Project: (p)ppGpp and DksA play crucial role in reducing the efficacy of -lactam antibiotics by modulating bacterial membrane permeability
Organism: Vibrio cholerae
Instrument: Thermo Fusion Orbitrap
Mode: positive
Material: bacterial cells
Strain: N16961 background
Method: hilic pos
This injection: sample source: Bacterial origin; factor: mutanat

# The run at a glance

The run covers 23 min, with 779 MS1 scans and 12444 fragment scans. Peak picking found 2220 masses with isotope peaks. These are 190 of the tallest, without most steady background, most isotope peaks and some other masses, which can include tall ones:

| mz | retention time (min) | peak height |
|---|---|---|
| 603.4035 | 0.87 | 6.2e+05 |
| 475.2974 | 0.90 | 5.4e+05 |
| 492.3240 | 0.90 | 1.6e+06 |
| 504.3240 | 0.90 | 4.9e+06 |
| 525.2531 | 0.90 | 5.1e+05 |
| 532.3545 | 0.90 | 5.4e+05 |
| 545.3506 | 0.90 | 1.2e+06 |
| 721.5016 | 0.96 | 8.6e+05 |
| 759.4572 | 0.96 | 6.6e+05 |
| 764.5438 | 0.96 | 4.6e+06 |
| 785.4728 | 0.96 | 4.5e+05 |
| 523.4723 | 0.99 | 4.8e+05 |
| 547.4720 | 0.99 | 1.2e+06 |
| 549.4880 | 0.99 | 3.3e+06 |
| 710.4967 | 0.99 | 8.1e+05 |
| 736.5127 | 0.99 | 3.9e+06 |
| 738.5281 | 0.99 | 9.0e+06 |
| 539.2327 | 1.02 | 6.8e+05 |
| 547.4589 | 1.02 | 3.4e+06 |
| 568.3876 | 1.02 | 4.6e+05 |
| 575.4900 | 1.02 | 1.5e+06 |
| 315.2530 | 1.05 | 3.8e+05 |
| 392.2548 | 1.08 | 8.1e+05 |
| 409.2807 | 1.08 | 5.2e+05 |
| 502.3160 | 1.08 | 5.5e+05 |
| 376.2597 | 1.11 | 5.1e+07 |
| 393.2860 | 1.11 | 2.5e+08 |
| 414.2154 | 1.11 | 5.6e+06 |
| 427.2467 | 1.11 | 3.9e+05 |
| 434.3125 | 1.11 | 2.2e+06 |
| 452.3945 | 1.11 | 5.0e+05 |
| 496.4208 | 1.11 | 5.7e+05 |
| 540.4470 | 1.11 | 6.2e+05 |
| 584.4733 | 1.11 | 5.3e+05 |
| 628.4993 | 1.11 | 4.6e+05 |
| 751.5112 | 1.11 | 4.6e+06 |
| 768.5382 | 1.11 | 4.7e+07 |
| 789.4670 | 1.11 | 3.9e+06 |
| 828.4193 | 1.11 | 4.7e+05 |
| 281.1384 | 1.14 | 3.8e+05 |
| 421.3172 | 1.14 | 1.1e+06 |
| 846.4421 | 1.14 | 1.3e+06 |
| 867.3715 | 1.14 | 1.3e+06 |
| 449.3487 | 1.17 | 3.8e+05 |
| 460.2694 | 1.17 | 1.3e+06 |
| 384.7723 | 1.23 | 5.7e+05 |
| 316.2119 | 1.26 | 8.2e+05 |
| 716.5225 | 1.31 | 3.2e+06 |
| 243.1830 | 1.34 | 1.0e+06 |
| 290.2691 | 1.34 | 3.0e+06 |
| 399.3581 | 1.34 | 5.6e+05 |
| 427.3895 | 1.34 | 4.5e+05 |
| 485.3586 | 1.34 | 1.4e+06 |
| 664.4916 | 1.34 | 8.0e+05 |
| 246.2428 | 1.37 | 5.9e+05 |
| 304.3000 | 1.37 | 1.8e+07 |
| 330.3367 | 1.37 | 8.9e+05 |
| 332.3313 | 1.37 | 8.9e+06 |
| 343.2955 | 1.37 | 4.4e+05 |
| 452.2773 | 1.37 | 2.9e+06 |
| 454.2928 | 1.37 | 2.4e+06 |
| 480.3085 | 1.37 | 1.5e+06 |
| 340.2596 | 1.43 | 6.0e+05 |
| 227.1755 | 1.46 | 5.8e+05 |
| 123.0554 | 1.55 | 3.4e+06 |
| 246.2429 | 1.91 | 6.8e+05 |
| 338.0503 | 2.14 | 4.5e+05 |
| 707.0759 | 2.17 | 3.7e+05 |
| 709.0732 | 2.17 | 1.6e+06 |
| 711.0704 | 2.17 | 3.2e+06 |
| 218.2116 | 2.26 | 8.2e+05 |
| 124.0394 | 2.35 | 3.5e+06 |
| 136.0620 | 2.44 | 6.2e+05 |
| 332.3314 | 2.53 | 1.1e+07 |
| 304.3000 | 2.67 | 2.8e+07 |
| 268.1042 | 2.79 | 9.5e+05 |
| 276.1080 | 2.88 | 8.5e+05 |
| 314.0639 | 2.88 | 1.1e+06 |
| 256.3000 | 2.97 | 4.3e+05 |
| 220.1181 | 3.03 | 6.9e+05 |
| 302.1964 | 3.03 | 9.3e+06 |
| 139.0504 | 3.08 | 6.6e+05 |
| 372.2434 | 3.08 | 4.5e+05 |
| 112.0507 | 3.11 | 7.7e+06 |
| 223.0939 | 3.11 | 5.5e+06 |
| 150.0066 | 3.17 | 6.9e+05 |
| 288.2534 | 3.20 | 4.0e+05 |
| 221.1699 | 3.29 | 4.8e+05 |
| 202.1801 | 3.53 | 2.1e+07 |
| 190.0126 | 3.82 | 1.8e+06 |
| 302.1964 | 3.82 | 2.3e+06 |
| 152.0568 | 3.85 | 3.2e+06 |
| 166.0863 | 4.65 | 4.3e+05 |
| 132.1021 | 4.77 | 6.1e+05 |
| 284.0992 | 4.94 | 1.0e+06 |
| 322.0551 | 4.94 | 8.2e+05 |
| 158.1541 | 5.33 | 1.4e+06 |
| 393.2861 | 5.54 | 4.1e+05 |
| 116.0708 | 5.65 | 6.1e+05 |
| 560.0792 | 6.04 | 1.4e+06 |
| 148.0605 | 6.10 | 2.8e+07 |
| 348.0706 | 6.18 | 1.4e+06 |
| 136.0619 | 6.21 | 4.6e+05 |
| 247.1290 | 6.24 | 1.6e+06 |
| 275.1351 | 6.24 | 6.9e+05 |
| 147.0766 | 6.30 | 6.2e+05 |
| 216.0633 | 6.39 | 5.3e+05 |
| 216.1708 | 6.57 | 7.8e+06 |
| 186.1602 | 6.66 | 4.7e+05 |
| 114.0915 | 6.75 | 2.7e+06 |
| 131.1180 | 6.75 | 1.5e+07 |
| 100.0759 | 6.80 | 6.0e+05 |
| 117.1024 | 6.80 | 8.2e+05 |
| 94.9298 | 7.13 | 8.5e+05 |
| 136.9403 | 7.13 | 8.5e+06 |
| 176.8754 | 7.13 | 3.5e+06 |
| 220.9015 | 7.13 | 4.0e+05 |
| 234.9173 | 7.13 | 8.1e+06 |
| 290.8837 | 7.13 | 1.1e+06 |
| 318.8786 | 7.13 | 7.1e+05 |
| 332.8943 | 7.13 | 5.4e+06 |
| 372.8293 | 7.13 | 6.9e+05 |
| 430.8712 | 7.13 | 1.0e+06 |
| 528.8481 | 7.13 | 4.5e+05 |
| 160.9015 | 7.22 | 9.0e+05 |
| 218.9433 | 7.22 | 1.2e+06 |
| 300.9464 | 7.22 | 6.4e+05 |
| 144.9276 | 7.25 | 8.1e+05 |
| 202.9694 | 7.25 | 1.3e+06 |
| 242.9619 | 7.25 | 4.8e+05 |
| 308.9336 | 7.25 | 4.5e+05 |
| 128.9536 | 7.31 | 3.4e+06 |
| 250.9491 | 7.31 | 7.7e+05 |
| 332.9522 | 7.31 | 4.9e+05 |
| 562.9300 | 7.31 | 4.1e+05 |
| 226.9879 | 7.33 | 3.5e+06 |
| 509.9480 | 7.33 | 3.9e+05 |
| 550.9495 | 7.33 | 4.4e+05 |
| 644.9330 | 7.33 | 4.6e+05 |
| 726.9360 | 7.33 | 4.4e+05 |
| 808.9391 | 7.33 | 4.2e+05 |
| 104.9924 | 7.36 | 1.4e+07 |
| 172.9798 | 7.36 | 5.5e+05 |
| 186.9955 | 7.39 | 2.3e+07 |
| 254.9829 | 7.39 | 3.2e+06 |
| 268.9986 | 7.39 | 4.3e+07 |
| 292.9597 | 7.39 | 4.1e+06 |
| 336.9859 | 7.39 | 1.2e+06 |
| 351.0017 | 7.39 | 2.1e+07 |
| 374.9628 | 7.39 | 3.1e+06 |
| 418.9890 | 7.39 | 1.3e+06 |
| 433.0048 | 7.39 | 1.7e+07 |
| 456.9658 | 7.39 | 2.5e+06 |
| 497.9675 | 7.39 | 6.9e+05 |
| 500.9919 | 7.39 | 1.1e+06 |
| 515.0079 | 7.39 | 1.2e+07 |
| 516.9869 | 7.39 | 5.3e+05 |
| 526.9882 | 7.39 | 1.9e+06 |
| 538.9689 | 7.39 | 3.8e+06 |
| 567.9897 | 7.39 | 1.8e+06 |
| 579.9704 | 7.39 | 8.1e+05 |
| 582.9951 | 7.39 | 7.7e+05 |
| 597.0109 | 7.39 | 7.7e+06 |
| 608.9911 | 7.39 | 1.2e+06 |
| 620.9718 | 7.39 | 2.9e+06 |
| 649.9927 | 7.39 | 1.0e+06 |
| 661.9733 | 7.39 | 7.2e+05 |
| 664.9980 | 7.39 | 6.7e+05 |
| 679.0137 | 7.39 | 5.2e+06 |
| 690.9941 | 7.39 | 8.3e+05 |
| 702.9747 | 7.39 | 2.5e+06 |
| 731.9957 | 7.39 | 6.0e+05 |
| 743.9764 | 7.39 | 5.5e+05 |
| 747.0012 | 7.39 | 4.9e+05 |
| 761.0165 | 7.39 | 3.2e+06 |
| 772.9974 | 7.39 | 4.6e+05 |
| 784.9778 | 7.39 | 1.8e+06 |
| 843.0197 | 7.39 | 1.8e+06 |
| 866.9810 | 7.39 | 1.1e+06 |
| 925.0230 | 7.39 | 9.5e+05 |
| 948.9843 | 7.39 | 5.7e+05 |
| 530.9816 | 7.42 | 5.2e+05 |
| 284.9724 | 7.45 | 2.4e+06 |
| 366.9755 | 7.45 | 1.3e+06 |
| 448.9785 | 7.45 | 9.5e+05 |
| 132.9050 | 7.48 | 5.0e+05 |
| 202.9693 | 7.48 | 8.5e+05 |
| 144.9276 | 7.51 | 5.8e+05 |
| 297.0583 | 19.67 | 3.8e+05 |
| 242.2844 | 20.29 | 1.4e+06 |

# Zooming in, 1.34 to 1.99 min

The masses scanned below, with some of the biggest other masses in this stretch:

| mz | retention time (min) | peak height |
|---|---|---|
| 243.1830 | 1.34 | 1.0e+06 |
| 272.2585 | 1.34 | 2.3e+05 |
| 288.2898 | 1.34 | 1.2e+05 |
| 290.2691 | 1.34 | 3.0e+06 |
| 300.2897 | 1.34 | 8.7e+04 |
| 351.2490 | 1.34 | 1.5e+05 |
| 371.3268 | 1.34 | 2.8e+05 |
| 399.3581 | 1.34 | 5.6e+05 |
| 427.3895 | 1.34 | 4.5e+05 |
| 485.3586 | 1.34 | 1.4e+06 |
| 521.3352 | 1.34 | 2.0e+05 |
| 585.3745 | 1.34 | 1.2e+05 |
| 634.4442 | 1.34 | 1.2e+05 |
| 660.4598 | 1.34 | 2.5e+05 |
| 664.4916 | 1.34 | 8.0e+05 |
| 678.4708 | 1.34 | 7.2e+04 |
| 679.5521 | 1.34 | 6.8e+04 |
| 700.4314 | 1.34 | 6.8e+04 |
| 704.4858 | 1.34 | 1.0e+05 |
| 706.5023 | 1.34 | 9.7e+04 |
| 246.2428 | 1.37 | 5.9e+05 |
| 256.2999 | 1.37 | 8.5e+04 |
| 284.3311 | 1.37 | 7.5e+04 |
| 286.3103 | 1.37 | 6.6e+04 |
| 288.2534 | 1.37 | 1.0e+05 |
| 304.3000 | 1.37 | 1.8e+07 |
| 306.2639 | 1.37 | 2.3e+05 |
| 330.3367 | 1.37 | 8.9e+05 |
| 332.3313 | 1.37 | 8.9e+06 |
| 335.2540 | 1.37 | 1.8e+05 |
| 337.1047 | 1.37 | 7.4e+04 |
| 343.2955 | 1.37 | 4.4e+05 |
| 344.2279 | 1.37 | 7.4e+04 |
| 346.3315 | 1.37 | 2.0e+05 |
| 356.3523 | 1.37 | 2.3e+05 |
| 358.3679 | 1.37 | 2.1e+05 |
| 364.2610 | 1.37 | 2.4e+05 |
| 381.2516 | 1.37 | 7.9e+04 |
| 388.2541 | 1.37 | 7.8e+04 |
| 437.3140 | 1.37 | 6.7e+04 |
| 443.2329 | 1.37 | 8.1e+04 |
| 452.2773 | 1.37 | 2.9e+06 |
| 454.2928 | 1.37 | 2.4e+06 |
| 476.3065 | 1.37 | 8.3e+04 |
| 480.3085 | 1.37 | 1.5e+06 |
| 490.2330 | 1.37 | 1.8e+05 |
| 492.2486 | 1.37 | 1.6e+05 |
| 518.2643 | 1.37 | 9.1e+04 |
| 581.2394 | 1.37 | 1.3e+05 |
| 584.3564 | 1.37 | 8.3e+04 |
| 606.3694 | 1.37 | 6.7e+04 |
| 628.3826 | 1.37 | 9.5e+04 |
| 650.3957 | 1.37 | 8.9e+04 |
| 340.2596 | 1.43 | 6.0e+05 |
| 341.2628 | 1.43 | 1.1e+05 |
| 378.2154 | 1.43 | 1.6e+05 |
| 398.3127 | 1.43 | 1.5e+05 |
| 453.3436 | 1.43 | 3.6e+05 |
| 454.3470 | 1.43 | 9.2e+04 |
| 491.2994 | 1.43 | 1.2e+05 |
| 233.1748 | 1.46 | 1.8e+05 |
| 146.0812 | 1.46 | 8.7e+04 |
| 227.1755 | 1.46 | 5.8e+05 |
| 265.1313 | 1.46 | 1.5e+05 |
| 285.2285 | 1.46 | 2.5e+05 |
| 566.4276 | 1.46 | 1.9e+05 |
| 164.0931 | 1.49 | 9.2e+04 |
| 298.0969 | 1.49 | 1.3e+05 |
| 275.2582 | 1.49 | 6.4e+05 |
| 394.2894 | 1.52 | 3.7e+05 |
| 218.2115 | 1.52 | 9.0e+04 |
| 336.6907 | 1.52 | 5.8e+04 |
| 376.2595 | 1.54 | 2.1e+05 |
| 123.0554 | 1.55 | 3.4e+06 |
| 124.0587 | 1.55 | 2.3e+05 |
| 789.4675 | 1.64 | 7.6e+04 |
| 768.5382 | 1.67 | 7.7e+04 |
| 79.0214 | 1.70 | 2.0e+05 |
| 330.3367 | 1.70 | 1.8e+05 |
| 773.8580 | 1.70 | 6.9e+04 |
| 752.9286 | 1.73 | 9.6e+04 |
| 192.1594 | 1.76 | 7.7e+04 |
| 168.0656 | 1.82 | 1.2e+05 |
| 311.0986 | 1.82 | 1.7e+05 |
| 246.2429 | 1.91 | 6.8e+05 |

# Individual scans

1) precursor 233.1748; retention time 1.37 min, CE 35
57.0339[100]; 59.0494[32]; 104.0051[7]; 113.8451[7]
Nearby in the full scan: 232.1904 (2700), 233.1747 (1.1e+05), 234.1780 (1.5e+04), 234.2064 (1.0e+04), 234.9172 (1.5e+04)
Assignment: The ion is C12H25O4+. Confidence 0.98.
Assigned peaks:
57.0339 C3H5O+ (loss of C9H20O3)
59.0494 C3H7O+ (loss of C9H18O3)

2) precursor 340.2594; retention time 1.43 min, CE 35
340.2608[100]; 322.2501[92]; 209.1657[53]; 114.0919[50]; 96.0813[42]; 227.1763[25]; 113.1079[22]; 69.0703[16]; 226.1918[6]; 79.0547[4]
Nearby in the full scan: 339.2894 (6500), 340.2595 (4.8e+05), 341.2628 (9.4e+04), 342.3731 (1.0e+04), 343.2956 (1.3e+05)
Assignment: The ion is C18H34N3O3+. Confidence 0.99.
Assigned peaks:
69.0703 C5H9+
79.0547 C6H7+
96.0813 C6H10N+
113.1079 C6H13N2+
114.0919 C6H12NO+
209.1657 C12H21N2O+ (loss of C6H13NO2)
226.1918 C12H24N3O+ (loss of C6H10O2)
227.1763 C12H23N2O2+ (loss of C6H11NO)
322.2501 C18H32N3O2+ (loss of H2O)
340.2608 C18H34N3O3+ (precursor)

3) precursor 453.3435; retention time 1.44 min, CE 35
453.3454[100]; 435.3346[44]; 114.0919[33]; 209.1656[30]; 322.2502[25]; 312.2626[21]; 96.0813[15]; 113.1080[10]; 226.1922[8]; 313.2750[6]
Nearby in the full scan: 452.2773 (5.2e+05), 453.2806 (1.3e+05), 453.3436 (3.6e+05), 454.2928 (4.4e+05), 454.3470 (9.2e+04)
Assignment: The ion is C24H45N4O4+. Confidence 0.99.
Assigned peaks:
96.0813 C6H10N+
113.1080 C6H13N2+
114.0919 C6H12NO+
209.1656 C12H21N2O+
226.1922 C12H24N3O+
313.2750 C19H37O3+ (loss of C5H8N4O)
322.2502 C18H32N3O2+ (loss of C6H13NO2)
435.3346 C24H43N4O3+ (loss of H2O)
453.3454 C24H45N4O4+ (precursor)

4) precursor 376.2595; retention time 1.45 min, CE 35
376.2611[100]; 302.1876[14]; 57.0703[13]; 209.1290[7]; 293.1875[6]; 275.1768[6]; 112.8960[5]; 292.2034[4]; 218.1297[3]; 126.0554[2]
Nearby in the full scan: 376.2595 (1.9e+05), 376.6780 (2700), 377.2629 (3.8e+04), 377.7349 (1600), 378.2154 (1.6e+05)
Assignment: The ion is C21H34N3O3+. Confidence 0.97. Likely class: Benzene and substituted derivatives.
Assigned peaks:
57.0703 C4H9+
126.0554 C6H8NO2+
209.1290 C11H17N2O2+ (loss of C10H17NO)
218.1297 C12H16N3O+ (loss of C9H18O2)
275.1768 C16H23N2O2+ (loss of C5H11NO)
292.2034 C16H26N3O2+ (loss of C5H8O)
293.1875 C16H25N2O3+ (loss of C5H9N)
302.1876 C17H24N3O2+ (loss of C4H10O)
376.2611 C21H34N3O3+ (precursor)

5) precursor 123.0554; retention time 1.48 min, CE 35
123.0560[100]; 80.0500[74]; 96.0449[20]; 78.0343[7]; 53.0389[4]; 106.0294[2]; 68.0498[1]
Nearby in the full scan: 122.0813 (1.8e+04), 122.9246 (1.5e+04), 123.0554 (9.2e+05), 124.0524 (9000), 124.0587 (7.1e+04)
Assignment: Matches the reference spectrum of Nicotinamide. Formula C6H6N2O, ion [M+H]+, structure NC(=O)c1cccnc1.
Assigned peaks:
53.0389 C4H5+ (loss of C2H2N2O)
68.0498 C4H6N+ (loss of C2HNO)
78.0343 C5H4N+ (loss of CH3NO)
80.0500 C5H6N+ (loss of HNCO)
96.0449 C5H6NO+ (loss of HCN)
106.0294 C6H4NO+ (loss of NH3)
123.0560 C6H7N2O+ (precursor)

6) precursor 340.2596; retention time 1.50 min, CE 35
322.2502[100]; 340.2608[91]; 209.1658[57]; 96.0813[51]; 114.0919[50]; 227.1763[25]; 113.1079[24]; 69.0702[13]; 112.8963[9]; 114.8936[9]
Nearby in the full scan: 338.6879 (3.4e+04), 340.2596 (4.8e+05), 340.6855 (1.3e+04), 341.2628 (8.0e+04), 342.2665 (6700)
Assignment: The ion is C18H34N3O3+. Confidence 0.99.
Assigned peaks:
69.0702 C5H9+
96.0813 C6H10N+
113.1079 C6H13N2+
114.0919 C6H12NO+
209.1658 C12H21N2O+ (loss of C6H13NO2)
227.1763 C12H23N2O2+ (loss of C6H11NO)
322.2502 C18H32N3O2+ (loss of H2O)
340.2608 C18H34N3O3+ (precursor)

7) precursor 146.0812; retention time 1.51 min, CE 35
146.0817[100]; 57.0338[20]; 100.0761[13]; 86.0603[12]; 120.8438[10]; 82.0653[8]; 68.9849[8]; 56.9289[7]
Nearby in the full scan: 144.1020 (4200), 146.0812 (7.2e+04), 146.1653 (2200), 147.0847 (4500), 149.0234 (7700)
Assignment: The ion is C6H12NO3+. Confidence 0.98.
Possible structures for C6H11NO3 [M+H]+ (probability):
6-amino-2-oxohexanoic acid, NCCCCC(=O)C(=O)O (0.11)
O=C(O)C1CC(O)CCN1 (0.03)
not listed (0.86)
Assigned peaks:
57.0338 C3H5O+ (loss of C3H7NO2)
82.0653 C5H8N+ (loss of CH2O2 + H2O)
86.0603 C4H8NO+ (loss of C2H4O2)
100.0761 C5H10NO+ (loss of CH2O2)
146.0817 C6H12NO3+ (precursor)

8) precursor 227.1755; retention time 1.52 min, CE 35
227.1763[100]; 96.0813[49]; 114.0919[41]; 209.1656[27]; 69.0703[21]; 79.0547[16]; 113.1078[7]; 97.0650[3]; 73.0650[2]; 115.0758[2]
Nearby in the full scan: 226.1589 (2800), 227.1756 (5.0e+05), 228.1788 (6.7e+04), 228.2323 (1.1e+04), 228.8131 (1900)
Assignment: Comes out with scan 2, which has this ion among its fragments, so it may be a piece broken off in the ion source. From this scan alone: The ion is C12H23N2O2+. Confidence 0.99.
Assigned peaks:
69.0703 C5H9+ (loss of C7H14N2O2)
73.0650 C4H9O+ (loss of C8H14N2O)
79.0547 C6H7+ (loss of C6H16N2O2)
96.0813 C6H10N+ (loss of C6H13NO2)
97.0650 C6H9O+ (loss of C6H14N2O)
113.1078 C6H13N2+ (loss of C6H10O2)
114.0919 C6H12NO+ (loss of C6H11NO)
209.1656 C12H21N2O+ (loss of H2O)
227.1763 C12H23N2O2+ (precursor)

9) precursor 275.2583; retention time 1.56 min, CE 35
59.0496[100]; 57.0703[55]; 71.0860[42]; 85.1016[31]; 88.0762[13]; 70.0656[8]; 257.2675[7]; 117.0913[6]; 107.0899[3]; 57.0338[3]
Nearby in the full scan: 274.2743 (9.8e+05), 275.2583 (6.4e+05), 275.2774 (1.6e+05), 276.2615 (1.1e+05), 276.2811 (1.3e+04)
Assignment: Likely formula C16H34O3 ([M+H]+, ion C16H35O3+). Confidence 0.97.
Possible structures for C16H34O3 [M+H]+ (probability):
1-(1-decoxypropan-2-yloxy)propan-2-ol, CCCCCCCCCCOCC(C)OCC(C)O (0.11)
CC(C)CCCC(C)CCOCC(C)OCC(C)O (in silico) (0.08)
not listed (0.81)
Assigned peaks:
57.0703 C4H9+
59.0496 C3H7O+
71.0860 C5H11+
85.1016 C6H13+ (loss of C10H22O3)
117.0913 C6H13O2+ (loss of C10H22O)

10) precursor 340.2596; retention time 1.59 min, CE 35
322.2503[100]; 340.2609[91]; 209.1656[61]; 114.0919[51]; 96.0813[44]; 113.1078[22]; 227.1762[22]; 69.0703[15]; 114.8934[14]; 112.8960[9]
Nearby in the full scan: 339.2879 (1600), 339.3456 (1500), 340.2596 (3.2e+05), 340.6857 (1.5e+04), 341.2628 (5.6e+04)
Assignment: The ion is C18H34N3O3+. Confidence 0.99.
Assigned peaks:
69.0703 C5H9+
96.0813 C6H10N+
113.1078 C6H13N2+
114.0919 C6H12NO+
209.1656 C12H21N2O+ (loss of C6H13NO2)
227.1762 C12H23N2O2+ (loss of C6H11NO)
322.2503 C18H32N3O2+ (loss of H2O)
340.2609 C18H34N3O3+ (precursor)

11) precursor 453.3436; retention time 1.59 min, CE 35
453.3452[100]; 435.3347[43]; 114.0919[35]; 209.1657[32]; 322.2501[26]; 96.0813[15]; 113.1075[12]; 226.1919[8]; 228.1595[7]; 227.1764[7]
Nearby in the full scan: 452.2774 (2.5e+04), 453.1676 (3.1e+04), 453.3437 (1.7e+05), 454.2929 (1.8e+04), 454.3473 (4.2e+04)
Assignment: The ion is C24H45N4O4+. Confidence 0.99. Likely class: Lactams.
Assigned peaks:
96.0813 C6H10N+
113.1075 C6H13N2+
114.0919 C6H12NO+
209.1657 C12H21N2O+
226.1919 C12H24N3O+
227.1764 C12H23N2O2+
322.2501 C18H32N3O2+ (loss of C6H13NO2)
435.3347 C24H43N4O3+ (loss of H2O)
453.3452 C24H45N4O4+ (precursor)

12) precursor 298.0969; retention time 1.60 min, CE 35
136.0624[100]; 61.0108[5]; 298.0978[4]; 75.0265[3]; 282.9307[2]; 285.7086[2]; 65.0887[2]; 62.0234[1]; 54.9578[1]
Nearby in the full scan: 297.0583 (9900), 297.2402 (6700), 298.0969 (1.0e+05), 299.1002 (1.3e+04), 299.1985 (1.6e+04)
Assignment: 5'-methylthioadenosine, CSCC1OC(n2cnc3c(N)ncnc32)C(O)C1O; C11H15N5O3S, [M+H]+. No standard was run. Confidence 0.95.
Possible structures for C11H15N5O3S [M+H]+ (probability):
5'-methylthioadenosine, CSCC1OC(n2cnc3c(N)ncnc32)C(O)C1O (0.95)
not listed (0.05)
Assigned peaks:
61.0108 C2H5S+
136.0624 C5H6N5+ protonated adenine
298.0978 C11H16N5O3S+ (precursor)

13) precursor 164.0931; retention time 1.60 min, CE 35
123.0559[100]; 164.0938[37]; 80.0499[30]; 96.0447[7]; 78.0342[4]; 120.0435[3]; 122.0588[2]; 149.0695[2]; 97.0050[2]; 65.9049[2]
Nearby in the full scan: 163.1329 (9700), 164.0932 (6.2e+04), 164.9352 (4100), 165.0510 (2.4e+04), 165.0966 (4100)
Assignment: Best ion formula, uncertain: C7H10N5+. Much of the strong signal is not assigned to this ion.

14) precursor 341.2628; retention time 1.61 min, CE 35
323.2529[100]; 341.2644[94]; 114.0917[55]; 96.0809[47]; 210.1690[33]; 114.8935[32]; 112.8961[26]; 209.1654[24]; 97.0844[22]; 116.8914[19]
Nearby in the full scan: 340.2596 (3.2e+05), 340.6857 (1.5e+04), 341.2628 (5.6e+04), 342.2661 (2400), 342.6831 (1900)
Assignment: The ion is C18H34N3O3+. What was isolated is the M+1 isotope of that ion.

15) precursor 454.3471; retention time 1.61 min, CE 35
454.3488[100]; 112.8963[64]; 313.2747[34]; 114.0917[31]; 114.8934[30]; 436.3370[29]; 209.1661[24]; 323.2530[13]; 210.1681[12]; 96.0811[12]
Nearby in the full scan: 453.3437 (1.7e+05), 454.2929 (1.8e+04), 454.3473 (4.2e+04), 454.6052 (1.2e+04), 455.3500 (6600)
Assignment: Best ion formula, uncertain: C24H45N4O4+. What was isolated is the M+1 isotope of that ion.

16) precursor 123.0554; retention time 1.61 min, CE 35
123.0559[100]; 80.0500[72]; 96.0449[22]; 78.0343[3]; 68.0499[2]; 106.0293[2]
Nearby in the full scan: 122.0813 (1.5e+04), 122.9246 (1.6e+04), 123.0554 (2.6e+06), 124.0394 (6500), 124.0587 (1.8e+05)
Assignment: [M+H]+, C6H6N2O, c1ncccc1C(N)=O, Nicotinamide [level 2] Alternative with the same formula: Isonicotinamide (NC(=O)c1ccncc1).
Assigned peaks:
68.0499 C4H6N+ (loss of C2HNO)
78.0343 C5H4N+ (loss of CH3NO)
80.0500 C5H6N+ (loss of HNCO)
96.0449 C5H6NO+ (loss of HCN)
106.0293 C6H4NO+ (loss of NH3)
123.0559 C6H7N2O+ (precursor)

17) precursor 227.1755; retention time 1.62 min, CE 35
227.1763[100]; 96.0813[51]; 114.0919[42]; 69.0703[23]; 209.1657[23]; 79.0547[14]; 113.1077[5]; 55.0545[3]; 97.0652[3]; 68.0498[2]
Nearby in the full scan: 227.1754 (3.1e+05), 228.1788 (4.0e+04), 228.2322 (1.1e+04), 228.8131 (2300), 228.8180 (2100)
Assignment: Appears at about the same time as scan 2, whose fragments include this mass, so it may be a piece broken off in the ion source. Without that clue: The ion is C12H23N2O2+. Confidence 0.99.
Assigned peaks:
55.0545 C4H7+ (loss of C8H16N2O2)
69.0703 C5H9+ (loss of C7H14N2O2)
79.0547 C6H7+ (loss of C6H16N2O2)
96.0813 C6H10N+ (loss of C6H13NO2)
97.0652 C6H9O+ (loss of C6H14N2O)
113.1077 C6H13N2+ (loss of C6H10O2)
114.0919 C6H12NO+ (loss of C6H11NO)
209.1657 C12H21N2O+ (loss of H2O)
227.1763 C12H23N2O2+ (precursor)

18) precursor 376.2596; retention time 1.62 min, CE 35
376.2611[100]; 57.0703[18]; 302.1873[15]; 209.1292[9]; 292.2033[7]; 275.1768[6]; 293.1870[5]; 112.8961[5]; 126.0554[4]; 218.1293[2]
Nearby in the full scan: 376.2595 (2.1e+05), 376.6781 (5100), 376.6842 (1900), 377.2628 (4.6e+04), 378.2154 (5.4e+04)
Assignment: The ion is C21H34N3O3+. Confidence 0.97.
Assigned peaks:
57.0703 C4H9+
126.0554 C6H8NO2+
209.1292 C11H17N2O2+ (loss of C10H17NO)
218.1293 C12H16N3O+ (loss of C9H18O2)
275.1768 C16H23N2O2+ (loss of C5H11NO)
292.2033 C16H26N3O2+ (loss of C5H8O)
293.1870 C16H25N2O3+ (loss of C5H9N)
302.1873 C17H24N3O2+ (loss of C4H10O)
376.2611 C21H34N3O3+ (precursor)

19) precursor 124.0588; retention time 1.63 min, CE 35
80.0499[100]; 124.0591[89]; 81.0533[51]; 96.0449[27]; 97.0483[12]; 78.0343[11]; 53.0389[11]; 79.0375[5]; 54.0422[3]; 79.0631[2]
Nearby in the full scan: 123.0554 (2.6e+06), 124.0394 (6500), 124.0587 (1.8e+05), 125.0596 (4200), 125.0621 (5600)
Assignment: Likely formula C6H6N2O ([M+H]+, ion C6H7N2O+). What was isolated is the M+1 isotope of that ion. Confidence 0.80.

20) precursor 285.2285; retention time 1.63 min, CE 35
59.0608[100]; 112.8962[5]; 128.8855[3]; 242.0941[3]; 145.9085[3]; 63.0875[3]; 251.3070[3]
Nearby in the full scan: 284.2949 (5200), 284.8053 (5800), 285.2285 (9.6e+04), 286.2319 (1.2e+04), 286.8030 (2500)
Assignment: Ranked ion formulas (unconfirmed): C14H29N4O2+ 0.16.

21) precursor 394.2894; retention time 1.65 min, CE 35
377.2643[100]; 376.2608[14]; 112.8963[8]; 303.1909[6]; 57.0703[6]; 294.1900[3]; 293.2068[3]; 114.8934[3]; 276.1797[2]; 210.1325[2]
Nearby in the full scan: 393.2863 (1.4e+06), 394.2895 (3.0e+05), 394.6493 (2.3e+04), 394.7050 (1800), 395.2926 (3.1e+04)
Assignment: Best ion formula, uncertain: C21H37N4O3+. What was isolated is the M+1 isotope of that ion.

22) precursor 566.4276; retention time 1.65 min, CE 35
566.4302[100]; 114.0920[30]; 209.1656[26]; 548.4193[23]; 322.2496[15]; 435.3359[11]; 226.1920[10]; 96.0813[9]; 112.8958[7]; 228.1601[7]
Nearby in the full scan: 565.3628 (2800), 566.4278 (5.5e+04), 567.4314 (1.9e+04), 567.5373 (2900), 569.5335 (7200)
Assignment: [M+H]+ of C30H55N5O5; best candidate, uncertain: O=C1CCCCCNC(=O)CCCCCNC(=O)CCCCCNC(=O)CCCCCNC(=O)CCCCCN1. Confidence 0.53.
Possible structures for C30H55N5O5 [M+H]+ (probability):
O=C1CCCCCNC(=O)CCCCCNC(=O)CCCCCNC(=O)CCCCCNC(=O)CCCCCN1 (0.53)
not listed (0.47)
Assigned peaks:
96.0813 C6H10N+
114.0920 C6H12NO+
209.1656 C12H21N2O+
226.1920 C12H24N3O+
228.1601 C12H22NO3+
322.2496 C18H32N3O2+
435.3359 C24H43N4O3+ (loss of C6H13NO2)
548.4193 C30H54N5O4+ (loss of H2O)
566.4302 C30H56N5O5+ (precursor)

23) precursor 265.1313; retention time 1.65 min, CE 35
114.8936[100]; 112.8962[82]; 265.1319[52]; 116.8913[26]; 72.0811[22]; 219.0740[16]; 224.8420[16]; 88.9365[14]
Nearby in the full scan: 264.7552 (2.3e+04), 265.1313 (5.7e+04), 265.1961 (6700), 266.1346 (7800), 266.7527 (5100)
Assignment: The ion is C12H22KN2O2+. Another ion of the same compound would help confirm this. Much of the strong signal is not assigned to this ion.

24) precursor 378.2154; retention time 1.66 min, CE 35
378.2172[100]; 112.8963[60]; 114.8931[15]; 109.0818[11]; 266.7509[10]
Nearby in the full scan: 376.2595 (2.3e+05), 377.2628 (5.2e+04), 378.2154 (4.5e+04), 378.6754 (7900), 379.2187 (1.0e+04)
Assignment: The ion is C18H33KN3O3+. Another ion of the same compound would help confirm this.

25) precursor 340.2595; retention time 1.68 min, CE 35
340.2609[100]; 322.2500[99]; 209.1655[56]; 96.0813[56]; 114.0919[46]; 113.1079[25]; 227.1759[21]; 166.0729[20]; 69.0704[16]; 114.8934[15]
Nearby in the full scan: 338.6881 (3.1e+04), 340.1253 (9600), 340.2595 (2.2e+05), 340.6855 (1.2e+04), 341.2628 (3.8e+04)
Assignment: [M+H]+ of C18H33N3O3, probably O=C1CCCCCNC(=O)CCCCCNC(=O)CCCCCN1. Confidence 0.74.
Possible structures for C18H33N3O3 [M+H]+ (probability):
O=C1CCCCCNC(=O)CCCCCNC(=O)CCCCCN1 (0.74)
not listed (0.26)
Assigned peaks:
69.0704 C5H9+
96.0813 C6H10N+
113.1079 C6H13N2+
114.0919 C6H12NO+
209.1655 C12H21N2O+ (loss of C6H13NO2)
227.1759 C12H23N2O2+ (loss of C6H11NO)
322.2500 C18H32N3O2+ (loss of H2O)
340.2609 C18H34N3O3+ (precursor)

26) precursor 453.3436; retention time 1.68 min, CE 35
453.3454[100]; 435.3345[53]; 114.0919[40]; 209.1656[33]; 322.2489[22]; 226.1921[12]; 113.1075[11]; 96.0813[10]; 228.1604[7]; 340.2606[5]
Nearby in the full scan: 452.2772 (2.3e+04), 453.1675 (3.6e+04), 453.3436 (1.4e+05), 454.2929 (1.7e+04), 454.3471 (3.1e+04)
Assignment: The ion is C24H45N4O4+. Confidence 0.99. Likely class: Lactams.
Assigned peaks:
96.0813 C6H10N+
113.1075 C6H13N2+
114.0919 C6H12NO+
209.1656 C12H21N2O+
226.1921 C12H24N3O+
228.1604 C12H22NO3+
340.2606 C18H34N3O3+ (loss of C6H11NO)
435.3345 C24H43N4O3+ (loss of H2O)
453.3454 C24H45N4O4+ (precursor)

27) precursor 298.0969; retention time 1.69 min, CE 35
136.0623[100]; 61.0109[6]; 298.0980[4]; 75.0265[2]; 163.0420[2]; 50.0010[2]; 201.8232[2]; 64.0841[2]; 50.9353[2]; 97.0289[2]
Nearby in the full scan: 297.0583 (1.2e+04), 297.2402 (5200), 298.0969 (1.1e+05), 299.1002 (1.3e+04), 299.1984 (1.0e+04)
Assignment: Neutral formula C11H15N5O3S ([M+H]+); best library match 5'-methylthioadenosine, SMILES C1(O)C(O)C(CSC)OC1n1cnc2c(N)ncnc21.
Assigned peaks:
61.0109 C2H5S+
75.0265 C3H7S+
97.0289 C5H5O2+
136.0623 C5H6N5+ protonated adenine
298.0980 C11H16N5O3S+ (precursor)

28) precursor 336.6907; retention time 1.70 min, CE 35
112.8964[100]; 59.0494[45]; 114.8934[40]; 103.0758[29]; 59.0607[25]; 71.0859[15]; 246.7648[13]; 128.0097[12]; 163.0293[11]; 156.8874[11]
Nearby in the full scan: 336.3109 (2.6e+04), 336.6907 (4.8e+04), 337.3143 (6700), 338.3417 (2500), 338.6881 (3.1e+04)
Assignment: Reads as inorganic or metal-containing ion. Confidence 0.80.

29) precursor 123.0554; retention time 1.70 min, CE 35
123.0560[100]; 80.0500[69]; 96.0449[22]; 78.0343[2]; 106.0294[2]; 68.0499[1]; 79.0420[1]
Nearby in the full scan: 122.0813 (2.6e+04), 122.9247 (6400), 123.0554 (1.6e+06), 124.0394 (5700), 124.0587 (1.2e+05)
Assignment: [M+H]+ of C6H6N2O; probably Nicotinamide, NC(=O)c1cccnc1 or a near isomer. Confidence 0.72.
Possible structures for C6H6N2O [M+H]+ (probability):
Nicotinamide, NC(=O)c1cccnc1 (0.45)
not listed (0.55)
Assigned peaks:
80.0500 C5H6N+ (loss of HNCO)
96.0449 C5H6NO+ (loss of HCN)
123.0560 C6H7N2O+ (precursor)

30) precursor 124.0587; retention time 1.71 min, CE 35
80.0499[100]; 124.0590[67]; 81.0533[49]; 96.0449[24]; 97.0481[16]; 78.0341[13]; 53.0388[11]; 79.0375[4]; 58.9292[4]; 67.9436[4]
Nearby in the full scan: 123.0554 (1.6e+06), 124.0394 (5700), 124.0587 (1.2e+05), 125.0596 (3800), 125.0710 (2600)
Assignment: [M+H]+ of C6H6N2O, probably Nicotinamide, NC(=O)c1cccnc1. Confidence 0.85. Likely class: Pyridines and derivatives. What was isolated is the M+1 isotope of that ion.

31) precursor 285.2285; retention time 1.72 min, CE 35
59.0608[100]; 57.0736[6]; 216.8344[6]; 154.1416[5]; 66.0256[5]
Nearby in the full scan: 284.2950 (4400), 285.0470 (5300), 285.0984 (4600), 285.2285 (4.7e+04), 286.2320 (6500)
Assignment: Ranked ion formulas (unconfirmed): C14H29N4O2+ 0.22.

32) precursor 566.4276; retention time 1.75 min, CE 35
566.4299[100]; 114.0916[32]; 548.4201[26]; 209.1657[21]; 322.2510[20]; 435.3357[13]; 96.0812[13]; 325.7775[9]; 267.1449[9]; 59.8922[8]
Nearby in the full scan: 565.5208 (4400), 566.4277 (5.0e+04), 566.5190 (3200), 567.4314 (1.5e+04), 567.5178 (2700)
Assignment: [M+H]+ of C30H55N5O5; best candidate, uncertain: O=C1CCCCCNC(=O)CCCCCNC(=O)CCCCCNC(=O)CCCCCNC(=O)CCCCCN1. Confidence 0.52.
Possible structures for C30H55N5O5 [M+H]+ (probability):
O=C1CCCCCNC(=O)CCCCCNC(=O)CCCCCNC(=O)CCCCCNC(=O)CCCCCN1 (0.52)
not listed (0.48)
Assigned peaks:
96.0812 C6H10N+
114.0916 C6H12NO+
209.1657 C12H21N2O+
322.2510 C18H32N3O2+
435.3357 C24H43N4O3+ (loss of C6H13NO2)
548.4201 C30H54N5O4+ (loss of H2O)
566.4299 C30H56N5O5+ (precursor)

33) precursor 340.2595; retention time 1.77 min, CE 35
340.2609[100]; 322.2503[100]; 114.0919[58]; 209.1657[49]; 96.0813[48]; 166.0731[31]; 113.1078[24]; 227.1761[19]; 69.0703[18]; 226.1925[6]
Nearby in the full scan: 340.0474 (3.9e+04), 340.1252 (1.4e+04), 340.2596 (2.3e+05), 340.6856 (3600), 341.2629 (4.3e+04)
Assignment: [M+H]+ of C18H33N3O3, probably O=C1CCCCCNC(=O)CCCCCNC(=O)CCCCCN1. Confidence 0.75. Likely class: Lactams.
Possible structures for C18H33N3O3 [M+H]+ (probability):
O=C1CCCCCNC(=O)CCCCCNC(=O)CCCCCN1 (0.75)
not listed (0.25)
Assigned peaks:
69.0703 C5H9+
96.0813 C6H10N+
113.1078 C6H13N2+
114.0919 C6H12NO+
209.1657 C12H21N2O+ (loss of C6H13NO2)
226.1925 C12H24N3O+ (loss of C6H10O2)
227.1761 C12H23N2O2+ (loss of C6H11NO)
322.2503 C18H32N3O2+ (loss of H2O)
340.2609 C18H34N3O3+ (precursor)

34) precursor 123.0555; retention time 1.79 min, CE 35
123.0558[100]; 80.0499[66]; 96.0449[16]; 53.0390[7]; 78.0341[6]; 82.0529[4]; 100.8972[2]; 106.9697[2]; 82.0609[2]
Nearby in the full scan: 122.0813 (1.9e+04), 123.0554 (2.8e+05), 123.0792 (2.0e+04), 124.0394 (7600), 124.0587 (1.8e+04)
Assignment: [M+H]+ of C6H6N2O; probably Nicotinamide, NC(=O)c1cccnc1 or a near isomer. Confidence 0.71.
Possible structures for C6H6N2O [M+H]+ (probability):
Nicotinamide, NC(=O)c1cccnc1 (0.44)
not listed (0.56)
Assigned peaks:
53.0390 C4H5+ (loss of C2H2N2O)
78.0341 C5H4N+ (loss of CH3NO)
80.0499 C5H6N+ (loss of HNCO)
96.0449 C5H6NO+ (loss of HCN)
123.0558 C6H7N2O+ (precursor)

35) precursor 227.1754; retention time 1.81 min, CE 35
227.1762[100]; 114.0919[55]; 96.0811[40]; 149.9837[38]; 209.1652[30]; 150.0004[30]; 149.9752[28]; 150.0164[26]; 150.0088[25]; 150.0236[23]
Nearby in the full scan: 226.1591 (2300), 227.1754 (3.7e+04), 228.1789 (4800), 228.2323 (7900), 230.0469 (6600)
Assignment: Comes out with scan 25, whose fragments include this mass, so it may be a piece formed before the scan. Going by this scan only: The ion is C12H23N2O2+.

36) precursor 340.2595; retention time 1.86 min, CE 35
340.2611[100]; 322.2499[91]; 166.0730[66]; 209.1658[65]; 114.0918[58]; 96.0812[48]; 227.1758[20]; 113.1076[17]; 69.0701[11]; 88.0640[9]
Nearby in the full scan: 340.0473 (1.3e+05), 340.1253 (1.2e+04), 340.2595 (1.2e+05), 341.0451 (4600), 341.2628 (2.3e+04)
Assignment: [M+H]+ of C18H33N3O3, probably O=C1CCCCCNC(=O)CCCCCNC(=O)CCCCCN1. Confidence 0.73. The spectrum may be mixed.
Possible structures for C18H33N3O3 [M+H]+ (probability):
O=C1CCCCCNC(=O)CCCCCNC(=O)CCCCCN1 (0.73)
not listed (0.27)
Assigned peaks:
69.0701 C5H9+
96.0812 C6H10N+
113.1076 C6H13N2+
114.0918 C6H12NO+
209.1658 C12H21N2O+ (loss of C6H13NO2)
227.1758 C12H23N2O2+ (loss of C6H11NO)
322.2499 C18H32N3O2+ (loss of H2O)
340.2611 C18H34N3O3+ (precursor)

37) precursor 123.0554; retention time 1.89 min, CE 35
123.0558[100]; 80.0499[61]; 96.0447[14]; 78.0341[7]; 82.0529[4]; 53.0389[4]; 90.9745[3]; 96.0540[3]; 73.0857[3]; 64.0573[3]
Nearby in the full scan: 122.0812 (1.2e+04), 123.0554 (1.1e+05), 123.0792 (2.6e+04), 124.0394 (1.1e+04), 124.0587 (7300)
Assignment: [M+H]+ of C6H6N2O; probably Nicotinamide, NC(=O)c1cccnc1 or a near isomer. Confidence 0.70. Likely class: Pyridines and derivatives.
Possible structures for C6H6N2O [M+H]+ (probability):
Nicotinamide, NC(=O)c1cccnc1 (0.43)
not listed (0.57)
Assigned peaks:
53.0389 C4H5+ (loss of C2H2N2O)
78.0341 C5H4N+ (loss of CH3NO)
80.0499 C5H6N+ (loss of HNCO)
96.0447 C5H6NO+ (loss of HCN)
123.0558 C6H7N2O+ (precursor)

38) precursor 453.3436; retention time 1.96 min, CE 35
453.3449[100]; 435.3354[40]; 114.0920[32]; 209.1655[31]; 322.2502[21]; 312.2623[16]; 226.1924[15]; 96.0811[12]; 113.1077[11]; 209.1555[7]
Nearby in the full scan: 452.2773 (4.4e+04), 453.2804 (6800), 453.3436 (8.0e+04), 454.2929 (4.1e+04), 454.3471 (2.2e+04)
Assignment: The ion is C24H45N4O4+. Confidence 0.99. Likely class: Lactams.
Assigned peaks:
96.0811 C6H10N+
113.1077 C6H13N2+
114.0920 C6H12NO+
209.1555 C13H21O2+
209.1655 C12H21N2O+
226.1924 C12H24N3O+
322.2502 C18H32N3O2+ (loss of C6H13NO2)
435.3354 C24H43N4O3+ (loss of H2O)
453.3449 C24H45N4O4+ (precursor)

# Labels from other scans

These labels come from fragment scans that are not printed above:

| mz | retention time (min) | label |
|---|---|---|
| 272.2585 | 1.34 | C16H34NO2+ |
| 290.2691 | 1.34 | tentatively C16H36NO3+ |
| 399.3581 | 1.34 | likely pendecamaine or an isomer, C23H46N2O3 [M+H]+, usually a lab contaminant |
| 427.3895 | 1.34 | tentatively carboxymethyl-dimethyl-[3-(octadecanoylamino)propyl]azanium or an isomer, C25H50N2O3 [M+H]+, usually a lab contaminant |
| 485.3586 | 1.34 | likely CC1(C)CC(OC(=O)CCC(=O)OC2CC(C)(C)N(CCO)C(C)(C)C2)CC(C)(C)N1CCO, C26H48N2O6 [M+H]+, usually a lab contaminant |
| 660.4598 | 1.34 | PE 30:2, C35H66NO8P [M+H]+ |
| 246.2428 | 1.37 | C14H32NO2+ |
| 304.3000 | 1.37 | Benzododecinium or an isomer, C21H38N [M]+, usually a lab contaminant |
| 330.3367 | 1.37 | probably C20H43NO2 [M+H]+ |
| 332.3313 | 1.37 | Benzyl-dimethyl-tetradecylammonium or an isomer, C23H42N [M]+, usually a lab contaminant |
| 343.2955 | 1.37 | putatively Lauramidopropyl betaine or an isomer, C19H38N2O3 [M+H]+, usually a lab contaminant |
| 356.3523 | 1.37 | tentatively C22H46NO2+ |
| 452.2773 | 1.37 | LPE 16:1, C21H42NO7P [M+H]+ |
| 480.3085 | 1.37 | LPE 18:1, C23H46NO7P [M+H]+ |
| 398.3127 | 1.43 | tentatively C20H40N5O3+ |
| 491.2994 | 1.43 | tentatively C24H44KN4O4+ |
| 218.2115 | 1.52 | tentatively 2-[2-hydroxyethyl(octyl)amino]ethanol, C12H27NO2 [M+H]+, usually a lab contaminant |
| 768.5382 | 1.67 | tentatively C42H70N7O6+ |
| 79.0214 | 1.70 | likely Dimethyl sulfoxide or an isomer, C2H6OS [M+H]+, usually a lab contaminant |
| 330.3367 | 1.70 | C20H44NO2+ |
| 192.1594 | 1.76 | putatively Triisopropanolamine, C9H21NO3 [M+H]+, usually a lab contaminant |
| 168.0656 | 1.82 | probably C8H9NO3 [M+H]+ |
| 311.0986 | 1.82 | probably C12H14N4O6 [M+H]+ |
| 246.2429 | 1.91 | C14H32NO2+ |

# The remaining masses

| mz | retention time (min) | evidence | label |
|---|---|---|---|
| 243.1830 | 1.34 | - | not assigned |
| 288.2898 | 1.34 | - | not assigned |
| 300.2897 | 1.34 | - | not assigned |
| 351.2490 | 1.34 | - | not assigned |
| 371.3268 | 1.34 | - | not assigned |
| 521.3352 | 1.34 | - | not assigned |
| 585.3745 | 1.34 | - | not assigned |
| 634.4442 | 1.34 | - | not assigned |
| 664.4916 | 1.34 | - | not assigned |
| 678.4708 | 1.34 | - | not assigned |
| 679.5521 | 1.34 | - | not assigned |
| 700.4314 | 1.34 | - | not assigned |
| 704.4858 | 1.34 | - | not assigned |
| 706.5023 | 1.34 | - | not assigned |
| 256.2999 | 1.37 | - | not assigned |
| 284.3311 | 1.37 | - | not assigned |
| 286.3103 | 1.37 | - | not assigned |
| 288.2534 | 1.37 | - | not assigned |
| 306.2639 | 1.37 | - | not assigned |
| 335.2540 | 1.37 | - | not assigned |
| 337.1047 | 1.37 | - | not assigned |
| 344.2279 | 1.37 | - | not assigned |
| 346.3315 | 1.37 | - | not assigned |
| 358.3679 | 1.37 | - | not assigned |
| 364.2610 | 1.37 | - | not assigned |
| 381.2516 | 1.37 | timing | probably [M+K]+ of the molecule that gives 343.2955 (putatively Lauramidopropyl betaine or an isomer), usually a lab contaminant |
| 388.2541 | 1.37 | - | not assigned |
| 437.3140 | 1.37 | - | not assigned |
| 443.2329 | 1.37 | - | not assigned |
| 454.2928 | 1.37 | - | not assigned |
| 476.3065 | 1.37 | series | likely a PEG-type polymer or detergent, in a series with steps of C2H4O |
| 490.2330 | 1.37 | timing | probably [M+K]+ of the molecule that gives 452.2773 (LPE 16:1) |
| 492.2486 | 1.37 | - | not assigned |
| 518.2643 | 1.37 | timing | probably [M+K]+ of the molecule that gives 480.3085 (LPE 18:1) |
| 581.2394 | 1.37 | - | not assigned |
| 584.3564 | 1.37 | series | likely a PEG-type polymer or detergent, in a series with steps of C2H4O |
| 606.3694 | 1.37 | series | likely a PEG-type polymer or detergent, in a series with steps of C2H4O |
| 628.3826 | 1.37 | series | likely a PEG-type polymer or detergent, in a series with steps of C2H4O |
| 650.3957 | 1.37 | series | likely a PEG-type polymer or detergent, in a series with steps of C2H4O |
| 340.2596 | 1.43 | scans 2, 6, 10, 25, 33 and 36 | likely O=C1CCCCCNC(=O)CCCCCNC(=O)CCCCCN1, C18H33N3O3 [M+H]+, usually a lab contaminant |
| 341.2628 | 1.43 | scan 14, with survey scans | probably an isotope peak of 340.2596 |
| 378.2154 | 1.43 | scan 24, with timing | probably [M+K]+ of the molecule that gives 340.2596 (likely O=C1CCCCCNC(=O)CCCCCNC(=O)CCCCCN1), usually a lab contaminant |
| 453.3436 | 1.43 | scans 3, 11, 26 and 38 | C24H45N4O4+ |
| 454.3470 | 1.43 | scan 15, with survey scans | probably an isotope peak of 453.3436 |
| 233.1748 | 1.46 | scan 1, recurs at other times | C12H25O4+ (perhaps background, or a peak's tail) |
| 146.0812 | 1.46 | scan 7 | C6H12NO3+ |
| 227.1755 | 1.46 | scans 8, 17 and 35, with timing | C12H23N2O2+, probably an in-source fragment of the molecule that gives 340.2596 (likely O=C1CCCCCNC(=O)CCCCCNC(=O)CCCCCN1), usually a lab contaminant |
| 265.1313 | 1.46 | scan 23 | probably C12H22KN2O2+ (the spectrum may be mixed) |
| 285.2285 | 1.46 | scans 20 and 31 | not assigned |
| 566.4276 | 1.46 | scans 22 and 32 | tentatively O=C1CCCCCNC(=O)CCCCCNC(=O)CCCCCNC(=O)CCCCCNC(=O)CCCCCN1, C30H55N5O5 [M+H]+, usually a lab contaminant |
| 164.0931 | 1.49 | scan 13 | tentatively C7H10N5+ (the spectrum may be mixed) |
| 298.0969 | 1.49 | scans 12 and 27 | 5'-methylthioadenosine, C11H15N5O3S [M+H]+ |
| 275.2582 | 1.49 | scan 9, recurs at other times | probably C16H34O3 [M+H]+ (perhaps background, or a peak's tail) |
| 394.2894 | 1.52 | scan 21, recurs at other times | perhaps an isotope peak of C21H37N4O3+ (perhaps background, or a peak's tail) |
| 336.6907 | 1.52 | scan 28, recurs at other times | probably an inorganic or metal-containing ion (perhaps background, or a peak's tail) |
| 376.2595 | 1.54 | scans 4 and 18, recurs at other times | C21H34N3O3+ (perhaps background, or a peak's tail) |
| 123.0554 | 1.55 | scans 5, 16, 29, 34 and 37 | putatively Nicotinamide, C6H6N2O [M+H]+ |
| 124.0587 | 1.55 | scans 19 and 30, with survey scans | probably an isotope peak of 123.0554 |
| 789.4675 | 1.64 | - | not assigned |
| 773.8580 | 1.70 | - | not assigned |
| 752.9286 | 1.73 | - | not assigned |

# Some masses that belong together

- At 1.37 min, 2 masses probably come from one molecule, LPE 16:1 (C21H42NO7P): 452.2773 [M+H]+ and 490.2330 [M+K]+.
- At 1.37 min, 2 masses probably come from one molecule, LPE 18:1 (C23H46NO7P): 480.3085 [M+H]+ and 518.2643 [M+K]+.
- At 1.37 min, 2 masses probably come from one molecule, putatively Lauramidopropyl betaine or an isomer (C19H38N2O3), usually a lab contaminant: 343.2955 [M+H]+ and 381.2516 [M+K]+.
- At 1.43 min, 3 masses probably come from one molecule, likely O=C1CCCCCNC(=O)CCCCCNC(=O)CCCCCN1 (C18H33N3O3), usually a lab contaminant: 340.2596 [M+H]+, 378.2154 [M+K]+ and 227.1755 fragment.